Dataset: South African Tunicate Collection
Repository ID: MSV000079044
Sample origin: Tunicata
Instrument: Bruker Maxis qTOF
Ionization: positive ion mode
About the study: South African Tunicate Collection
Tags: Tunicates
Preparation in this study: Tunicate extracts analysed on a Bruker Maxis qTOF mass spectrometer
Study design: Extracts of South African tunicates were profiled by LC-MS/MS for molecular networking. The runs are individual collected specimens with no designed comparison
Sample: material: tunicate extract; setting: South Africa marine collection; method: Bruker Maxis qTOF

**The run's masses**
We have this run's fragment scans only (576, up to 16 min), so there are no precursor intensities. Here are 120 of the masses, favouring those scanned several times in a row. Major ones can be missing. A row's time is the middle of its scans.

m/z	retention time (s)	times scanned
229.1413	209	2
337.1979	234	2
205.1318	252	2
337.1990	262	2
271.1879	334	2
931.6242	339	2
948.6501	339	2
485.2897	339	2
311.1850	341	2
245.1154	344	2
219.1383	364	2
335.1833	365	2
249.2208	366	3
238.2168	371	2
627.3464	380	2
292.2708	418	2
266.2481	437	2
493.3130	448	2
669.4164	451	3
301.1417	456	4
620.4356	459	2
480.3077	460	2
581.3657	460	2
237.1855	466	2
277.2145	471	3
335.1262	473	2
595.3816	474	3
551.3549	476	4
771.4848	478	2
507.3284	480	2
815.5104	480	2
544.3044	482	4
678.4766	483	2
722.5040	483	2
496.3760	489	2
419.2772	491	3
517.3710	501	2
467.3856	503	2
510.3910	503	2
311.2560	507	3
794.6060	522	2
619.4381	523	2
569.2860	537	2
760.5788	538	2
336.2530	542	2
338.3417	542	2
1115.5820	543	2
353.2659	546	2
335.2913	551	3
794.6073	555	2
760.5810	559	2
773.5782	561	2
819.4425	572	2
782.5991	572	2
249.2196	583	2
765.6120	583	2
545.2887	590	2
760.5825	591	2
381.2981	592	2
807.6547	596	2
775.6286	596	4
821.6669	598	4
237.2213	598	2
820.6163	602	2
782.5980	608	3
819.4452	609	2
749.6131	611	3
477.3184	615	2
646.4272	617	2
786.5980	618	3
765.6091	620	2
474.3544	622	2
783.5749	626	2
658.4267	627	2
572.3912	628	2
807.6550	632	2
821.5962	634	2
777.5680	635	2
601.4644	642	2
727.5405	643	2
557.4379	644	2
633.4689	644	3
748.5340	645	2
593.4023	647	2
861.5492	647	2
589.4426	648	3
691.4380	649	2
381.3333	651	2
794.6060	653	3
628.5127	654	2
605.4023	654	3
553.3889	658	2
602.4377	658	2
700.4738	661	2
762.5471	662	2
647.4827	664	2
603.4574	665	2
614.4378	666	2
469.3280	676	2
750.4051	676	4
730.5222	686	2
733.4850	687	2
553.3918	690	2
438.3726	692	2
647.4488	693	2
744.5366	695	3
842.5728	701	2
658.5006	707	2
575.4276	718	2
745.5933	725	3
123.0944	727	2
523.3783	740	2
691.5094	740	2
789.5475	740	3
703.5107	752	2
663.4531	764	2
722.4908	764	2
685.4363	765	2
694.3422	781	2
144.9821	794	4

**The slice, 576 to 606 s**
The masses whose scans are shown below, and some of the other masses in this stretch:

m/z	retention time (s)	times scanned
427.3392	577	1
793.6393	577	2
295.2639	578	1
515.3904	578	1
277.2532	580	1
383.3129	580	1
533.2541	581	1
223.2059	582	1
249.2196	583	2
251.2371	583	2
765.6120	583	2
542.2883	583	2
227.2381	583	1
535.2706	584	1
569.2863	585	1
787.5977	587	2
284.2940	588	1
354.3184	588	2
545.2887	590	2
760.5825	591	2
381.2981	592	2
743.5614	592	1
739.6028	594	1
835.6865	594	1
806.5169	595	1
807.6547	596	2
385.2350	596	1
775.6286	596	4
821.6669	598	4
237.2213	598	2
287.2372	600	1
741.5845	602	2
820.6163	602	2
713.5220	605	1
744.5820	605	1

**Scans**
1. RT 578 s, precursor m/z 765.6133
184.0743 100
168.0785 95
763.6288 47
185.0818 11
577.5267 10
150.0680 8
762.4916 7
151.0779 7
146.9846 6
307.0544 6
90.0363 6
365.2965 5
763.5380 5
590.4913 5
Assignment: Probably PC 33:0, C41H82NO8P, as [M+NH4]+.
Peak formulas, by exact mass: 590.4913 C33H69NO5P+ | 185.0818 C9H13O4+ | 184.0743 C5H15NO4P+ | 168.0785 C5H15NO3P+ | 146.9846 C4H4O4P+

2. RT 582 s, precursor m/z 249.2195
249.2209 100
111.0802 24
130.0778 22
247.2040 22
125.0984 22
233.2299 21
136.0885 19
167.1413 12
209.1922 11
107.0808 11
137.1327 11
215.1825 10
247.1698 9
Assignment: Best ion formula, uncertain: C15H30NaO+. Another ion of the same compound would help confirm this.

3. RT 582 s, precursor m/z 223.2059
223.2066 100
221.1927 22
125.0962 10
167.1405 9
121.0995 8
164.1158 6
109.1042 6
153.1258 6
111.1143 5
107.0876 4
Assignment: Ion formula C15H27O+; adduct and structure open.

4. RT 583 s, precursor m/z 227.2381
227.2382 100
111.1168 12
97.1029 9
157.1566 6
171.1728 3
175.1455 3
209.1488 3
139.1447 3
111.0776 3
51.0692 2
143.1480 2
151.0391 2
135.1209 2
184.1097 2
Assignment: Best ion formula, uncertain: C15H31O+.

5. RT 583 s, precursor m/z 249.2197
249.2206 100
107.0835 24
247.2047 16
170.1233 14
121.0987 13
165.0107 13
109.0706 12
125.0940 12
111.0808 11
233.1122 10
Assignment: Best ion formula, uncertain: C15H30NaO+. Another ion of the same compound would help confirm this.

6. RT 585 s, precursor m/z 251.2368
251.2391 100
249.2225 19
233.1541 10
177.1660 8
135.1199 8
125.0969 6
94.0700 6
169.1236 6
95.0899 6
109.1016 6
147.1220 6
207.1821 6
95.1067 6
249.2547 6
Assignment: Best ion formula, uncertain: C17H31O+.

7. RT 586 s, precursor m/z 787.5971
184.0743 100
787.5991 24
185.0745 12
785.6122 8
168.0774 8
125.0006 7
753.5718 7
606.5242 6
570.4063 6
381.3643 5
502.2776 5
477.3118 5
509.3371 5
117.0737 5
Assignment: Ion C43H84N2O8P+, likely [M+H]+ of C43H83N2O8P; structure open.
Peak formulas, by exact mass: 787.5991 C43H84N2O8P+ precursor | 509.3371 C24H50N2O7P+ | 477.3118 C23H46N2O6P+ | 184.0743 C5H15NO4P+ | 168.0774 C5H15NO3P+ | 125.0006 C2H6O4P+

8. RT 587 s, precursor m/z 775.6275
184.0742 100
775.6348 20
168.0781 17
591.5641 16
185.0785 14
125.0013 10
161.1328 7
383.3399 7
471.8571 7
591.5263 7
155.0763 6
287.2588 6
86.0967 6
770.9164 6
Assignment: Probably SM 38:1;O3, C43H88N2O7P, as [M]+.
Peak formulas, by exact mass: 775.6348 C43H88N2O7P+ precursor | 591.5263 C33H72N2O4P+ | 287.2588 C17H35O3+ | 184.0742 C5H15NO4P+ | 168.0781 C5H15NO3P+ | 161.1328 C12H17+ | 125.0013 C2H6O4P+ | 86.0967 C5H12N+

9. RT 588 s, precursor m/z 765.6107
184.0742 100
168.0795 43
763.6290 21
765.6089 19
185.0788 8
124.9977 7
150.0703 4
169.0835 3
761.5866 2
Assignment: A weak lead: PC 33:0, C41H82NO8P, [M+NH4]+.
Peak formulas, by exact mass: 765.6089 C41H86N2O8P+ precursor | 184.0742 C5H15NO4P+ | 168.0795 C5H15NO3P+ | 124.9977 C4HN2O3+

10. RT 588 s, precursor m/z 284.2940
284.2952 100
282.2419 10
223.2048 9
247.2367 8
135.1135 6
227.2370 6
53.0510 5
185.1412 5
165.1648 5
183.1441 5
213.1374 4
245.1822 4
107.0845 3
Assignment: Best ion formula, uncertain: C18H38NO+.

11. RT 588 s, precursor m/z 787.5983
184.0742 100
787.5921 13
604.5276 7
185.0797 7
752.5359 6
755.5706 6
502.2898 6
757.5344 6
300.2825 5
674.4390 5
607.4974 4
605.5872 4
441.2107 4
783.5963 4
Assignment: Best ion formula, uncertain: C43H84N2O8P+.
Peak formulas, by exact mass: 787.5921 C43H84N2O8P+ precursor | 755.5706 C42H80N2O7P+ loss of CH4O | 502.2898 C25H45NO7P+ | 184.0742 C5H15NO4P+

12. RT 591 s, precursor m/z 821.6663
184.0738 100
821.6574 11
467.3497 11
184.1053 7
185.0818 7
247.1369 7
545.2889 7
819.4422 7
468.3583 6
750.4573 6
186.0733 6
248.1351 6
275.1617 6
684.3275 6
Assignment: Ion C45H94N2O8P+, likely [M+H]+ of C45H93N2O8P; structure open. Class: Glycerophospholipids. A better scan would help confirm this.
Peak formulas, by exact mass: 467.3497 C24H52O6P+ | 275.1617 C12H23N2O5+ | 185.0818 C9H13O4+ | 184.0738 C5H15NO4P+

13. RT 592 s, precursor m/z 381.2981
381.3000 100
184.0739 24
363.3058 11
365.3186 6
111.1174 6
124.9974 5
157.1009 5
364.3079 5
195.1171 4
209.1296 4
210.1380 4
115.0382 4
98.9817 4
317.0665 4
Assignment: By mass alone: 111.1174 C8H15+.

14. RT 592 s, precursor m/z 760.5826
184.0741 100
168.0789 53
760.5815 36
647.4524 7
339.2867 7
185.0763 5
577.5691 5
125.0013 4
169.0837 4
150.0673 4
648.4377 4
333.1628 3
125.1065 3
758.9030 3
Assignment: Level 3: PC 34:1 | C42H82NO8P | [M+H]+.
Peak formulas, by exact mass: 760.5815 C42H83NO8P+ precursor | 184.0741 C5H15NO4P+ | 168.0789 C5H15NO3P+ | 125.0013 C2H6O4P+

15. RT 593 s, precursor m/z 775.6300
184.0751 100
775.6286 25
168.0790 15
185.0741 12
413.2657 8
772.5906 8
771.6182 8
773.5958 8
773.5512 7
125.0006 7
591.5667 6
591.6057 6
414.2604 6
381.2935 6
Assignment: Best ion formula, uncertain: C43H88N2O7P+.
Peak formulas, by exact mass: 775.6286 C43H88N2O7P+ precursor | 591.6057 C40H79O2+ | 414.2604 C18H41NO7P+ | 168.0790 C5H15NO3P+ | 125.0006 C2H6O4P+

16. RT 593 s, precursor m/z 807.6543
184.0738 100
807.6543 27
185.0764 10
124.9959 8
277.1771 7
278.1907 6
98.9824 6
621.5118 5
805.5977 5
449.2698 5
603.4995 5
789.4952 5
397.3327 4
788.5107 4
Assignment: Best ion formula, uncertain: C44H92N2O8P+.
Peak formulas, by exact mass: 807.6543 C44H92N2O8P+ precursor | 277.1771 C12H25N2O5+ | 184.0738 C5H15NO4P+

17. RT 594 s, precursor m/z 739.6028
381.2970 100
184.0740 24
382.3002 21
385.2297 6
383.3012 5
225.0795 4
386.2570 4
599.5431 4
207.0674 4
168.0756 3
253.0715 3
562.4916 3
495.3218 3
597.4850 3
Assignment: Ion formula C42H84NaO8+; adduct and structure open.
Peak formulas, by exact mass: 381.2970 C21H42NaO4+

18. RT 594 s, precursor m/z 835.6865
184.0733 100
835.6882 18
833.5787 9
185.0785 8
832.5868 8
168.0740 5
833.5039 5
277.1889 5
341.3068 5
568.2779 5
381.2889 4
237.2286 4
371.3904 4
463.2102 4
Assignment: Best ion formula, uncertain: C46H96N2O8P+.
Peak formulas, by exact mass: 835.6882 C46H96N2O8P+ precursor | 184.0733 C5H15NO4P+

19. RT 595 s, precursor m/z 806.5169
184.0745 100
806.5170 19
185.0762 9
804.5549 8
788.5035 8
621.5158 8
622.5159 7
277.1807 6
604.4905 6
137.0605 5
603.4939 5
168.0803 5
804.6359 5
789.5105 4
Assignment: Best ion formula, uncertain: C41H77NO12P+. A better scan would help confirm this.
Peak formulas, by exact mass: 806.5170 C41H77NO12P+ precursor | 788.5035 C41H75NO11P+ loss of H2O | 622.5159 C34H73NO6P+ | 603.4939 C38H68O3P+ | 277.1807 C17H25O3+ | 184.0745 C5H15NO4P+ | 168.0803 C12H10N+ | 137.0605 C8H9O2+

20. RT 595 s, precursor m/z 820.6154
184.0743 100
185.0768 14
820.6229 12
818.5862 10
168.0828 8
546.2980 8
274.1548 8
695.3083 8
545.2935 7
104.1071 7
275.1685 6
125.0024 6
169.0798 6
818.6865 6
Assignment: A weak lead: PC O-40:6, C48H86NO7P, [M+H]+.
Peak formulas, by exact mass: 820.6229 C48H87NO7P+ precursor | 184.0743 C5H15NO4P+ | 104.1071 C5H14NO+

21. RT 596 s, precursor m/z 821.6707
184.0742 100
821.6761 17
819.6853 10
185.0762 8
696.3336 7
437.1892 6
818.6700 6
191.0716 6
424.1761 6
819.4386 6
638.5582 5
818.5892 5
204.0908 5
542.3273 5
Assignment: A weak lead: PC 37:0, C45H90NO8P, [M+NH4]+.
Peak formulas, by exact mass: 821.6761 C45H94N2O8P+ precursor | 191.0716 C11H11O3+ | 184.0742 C5H15NO4P+

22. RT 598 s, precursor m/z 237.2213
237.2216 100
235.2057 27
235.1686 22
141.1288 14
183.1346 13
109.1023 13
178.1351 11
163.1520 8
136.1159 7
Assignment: Ion C16H29O+, likely [M+H]+ of C16H28O; structure open.

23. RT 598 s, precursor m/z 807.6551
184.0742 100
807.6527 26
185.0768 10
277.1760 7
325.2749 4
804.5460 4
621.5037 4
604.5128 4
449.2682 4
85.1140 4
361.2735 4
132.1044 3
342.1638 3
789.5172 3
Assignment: Best ion formula, uncertain: C44H92N2O8P+.
Peak formulas, by exact mass: 807.6527 C44H92N2O8P+ precursor | 277.1760 C12H25N2O5+ | 184.0742 C5H15NO4P+

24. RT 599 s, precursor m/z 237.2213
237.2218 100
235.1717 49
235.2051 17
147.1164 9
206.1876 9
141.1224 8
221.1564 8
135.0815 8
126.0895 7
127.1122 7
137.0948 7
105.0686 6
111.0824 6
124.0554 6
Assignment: Best ion formula, uncertain: C16H29O+.

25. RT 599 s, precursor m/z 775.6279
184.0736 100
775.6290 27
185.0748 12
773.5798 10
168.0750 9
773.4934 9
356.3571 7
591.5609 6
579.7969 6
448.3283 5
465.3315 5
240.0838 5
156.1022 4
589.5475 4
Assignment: Ion C43H88N2O7P+, likely [M+NH4]+ of C43H84NO7P; structure open.
Peak formulas, by exact mass: 775.6290 C43H88N2O7P+ precursor | 589.5475 C34H74N2O3P+ | 465.3315 C24H50O6P+ | 184.0736 C5H15NO4P+ | 156.1022 C8H14NO2+

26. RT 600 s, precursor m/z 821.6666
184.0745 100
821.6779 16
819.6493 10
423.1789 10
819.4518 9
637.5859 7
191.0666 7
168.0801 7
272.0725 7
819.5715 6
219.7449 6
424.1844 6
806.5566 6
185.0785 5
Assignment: Ion C45H94N2O8P+, likely [M+H]+ of C45H93N2O8P; structure open. A better scan would help confirm this.
Peak formulas, by exact mass: 821.6779 C45H94N2O8P+ precursor | 637.5859 C39H77N2O4+ | 191.0666 C6H11N2O5+

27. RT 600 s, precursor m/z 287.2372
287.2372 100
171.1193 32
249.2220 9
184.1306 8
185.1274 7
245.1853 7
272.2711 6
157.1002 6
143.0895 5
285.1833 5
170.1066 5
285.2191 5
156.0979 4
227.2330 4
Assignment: Best ion formula, uncertain: C20H31O+.

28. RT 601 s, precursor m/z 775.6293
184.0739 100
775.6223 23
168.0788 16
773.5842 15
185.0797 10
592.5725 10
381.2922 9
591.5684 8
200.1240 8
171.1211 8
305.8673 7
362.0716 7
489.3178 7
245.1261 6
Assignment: A weak lead: SM 38:1;O3, C43H87N2O7P, [M+H]+.
Peak formulas, by exact mass: 245.1261 C7H22N2O5P+ | 184.0739 C5H15NO4P+ | 168.0788 C5H15NO3P+

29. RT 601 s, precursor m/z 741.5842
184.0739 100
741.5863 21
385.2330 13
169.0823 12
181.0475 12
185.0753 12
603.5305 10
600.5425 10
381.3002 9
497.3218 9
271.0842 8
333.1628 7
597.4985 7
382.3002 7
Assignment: Best ion formula, uncertain: C42H82N2O6P+. A better scan would help confirm this.
Peak formulas, by exact mass: 741.5863 C42H82N2O6P+ precursor | 271.0842 C11H16N2O4P+ | 184.0739 C5H15NO4P+

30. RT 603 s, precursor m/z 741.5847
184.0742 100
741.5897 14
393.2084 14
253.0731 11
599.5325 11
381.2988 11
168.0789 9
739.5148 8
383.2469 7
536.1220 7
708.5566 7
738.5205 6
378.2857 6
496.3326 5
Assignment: Best ion formula, uncertain: C42H82N2O6P+. A better scan would help confirm this.
Peak formulas, by exact mass: 741.5897 C42H82N2O6P+ precursor | 184.0742 C5H15NO4P+ | 168.0789 C5H15NO3P+

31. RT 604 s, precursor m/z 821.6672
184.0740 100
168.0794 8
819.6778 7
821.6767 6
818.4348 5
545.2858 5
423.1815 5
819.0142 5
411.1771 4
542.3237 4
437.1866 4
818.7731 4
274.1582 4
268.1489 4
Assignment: Ion C45H94N2O8P+, likely [M+H]+ of C45H93N2O8P; structure open. A better scan would help confirm this.
Peak formulas, by exact mass: 821.6767 C45H94N2O8P+ precursor | 184.0740 C5H15NO4P+ | 168.0794 C5H15NO3P+

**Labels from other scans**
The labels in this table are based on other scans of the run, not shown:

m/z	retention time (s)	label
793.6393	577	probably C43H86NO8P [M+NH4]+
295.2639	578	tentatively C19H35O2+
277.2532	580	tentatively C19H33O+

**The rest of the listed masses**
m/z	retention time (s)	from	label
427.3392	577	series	probably a PEG-type polymer or detergent, in a series 44.026 Da apart in neutral mass
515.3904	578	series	probably a PEG-type polymer or detergent, in a series 44.026 Da apart in neutral mass
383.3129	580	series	probably a PEG-type polymer or detergent, in a series 44.026 Da apart in neutral mass
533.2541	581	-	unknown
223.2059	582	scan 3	probably C15H27O+
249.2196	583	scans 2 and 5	tentatively C15H30NaO+
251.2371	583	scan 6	tentatively C17H31O+
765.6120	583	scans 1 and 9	likely PC 33:0, C41H82NO8P [M+NH4]+
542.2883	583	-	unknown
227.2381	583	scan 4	tentatively C15H31O+
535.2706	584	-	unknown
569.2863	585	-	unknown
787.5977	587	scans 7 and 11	probably C43H83N2O8P [M+H]+
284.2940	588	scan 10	tentatively C18H38NO+
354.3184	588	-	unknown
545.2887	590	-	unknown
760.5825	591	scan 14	PC 34:1, C42H82NO8P [M+H]+
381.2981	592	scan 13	unknown
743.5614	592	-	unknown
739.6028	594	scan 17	C42H84NaO8+
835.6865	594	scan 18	tentatively C46H96N2O8P+
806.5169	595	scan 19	tentatively C41H77NO12P+
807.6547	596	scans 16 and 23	tentatively C44H92N2O8P+
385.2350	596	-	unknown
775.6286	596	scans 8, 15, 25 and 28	likely SM 38:1;O3, C43H88N2O7P [M]+
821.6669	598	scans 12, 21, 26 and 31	tentatively PC 37:0, C45H90NO8P [M+NH4]+
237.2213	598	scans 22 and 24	probably C16H28O [M+H]+
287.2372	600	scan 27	tentatively C20H31O+
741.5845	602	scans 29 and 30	tentatively C42H82N2O6P+
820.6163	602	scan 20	tentatively PC O-40:6, C48H86NO7P [M+H]+
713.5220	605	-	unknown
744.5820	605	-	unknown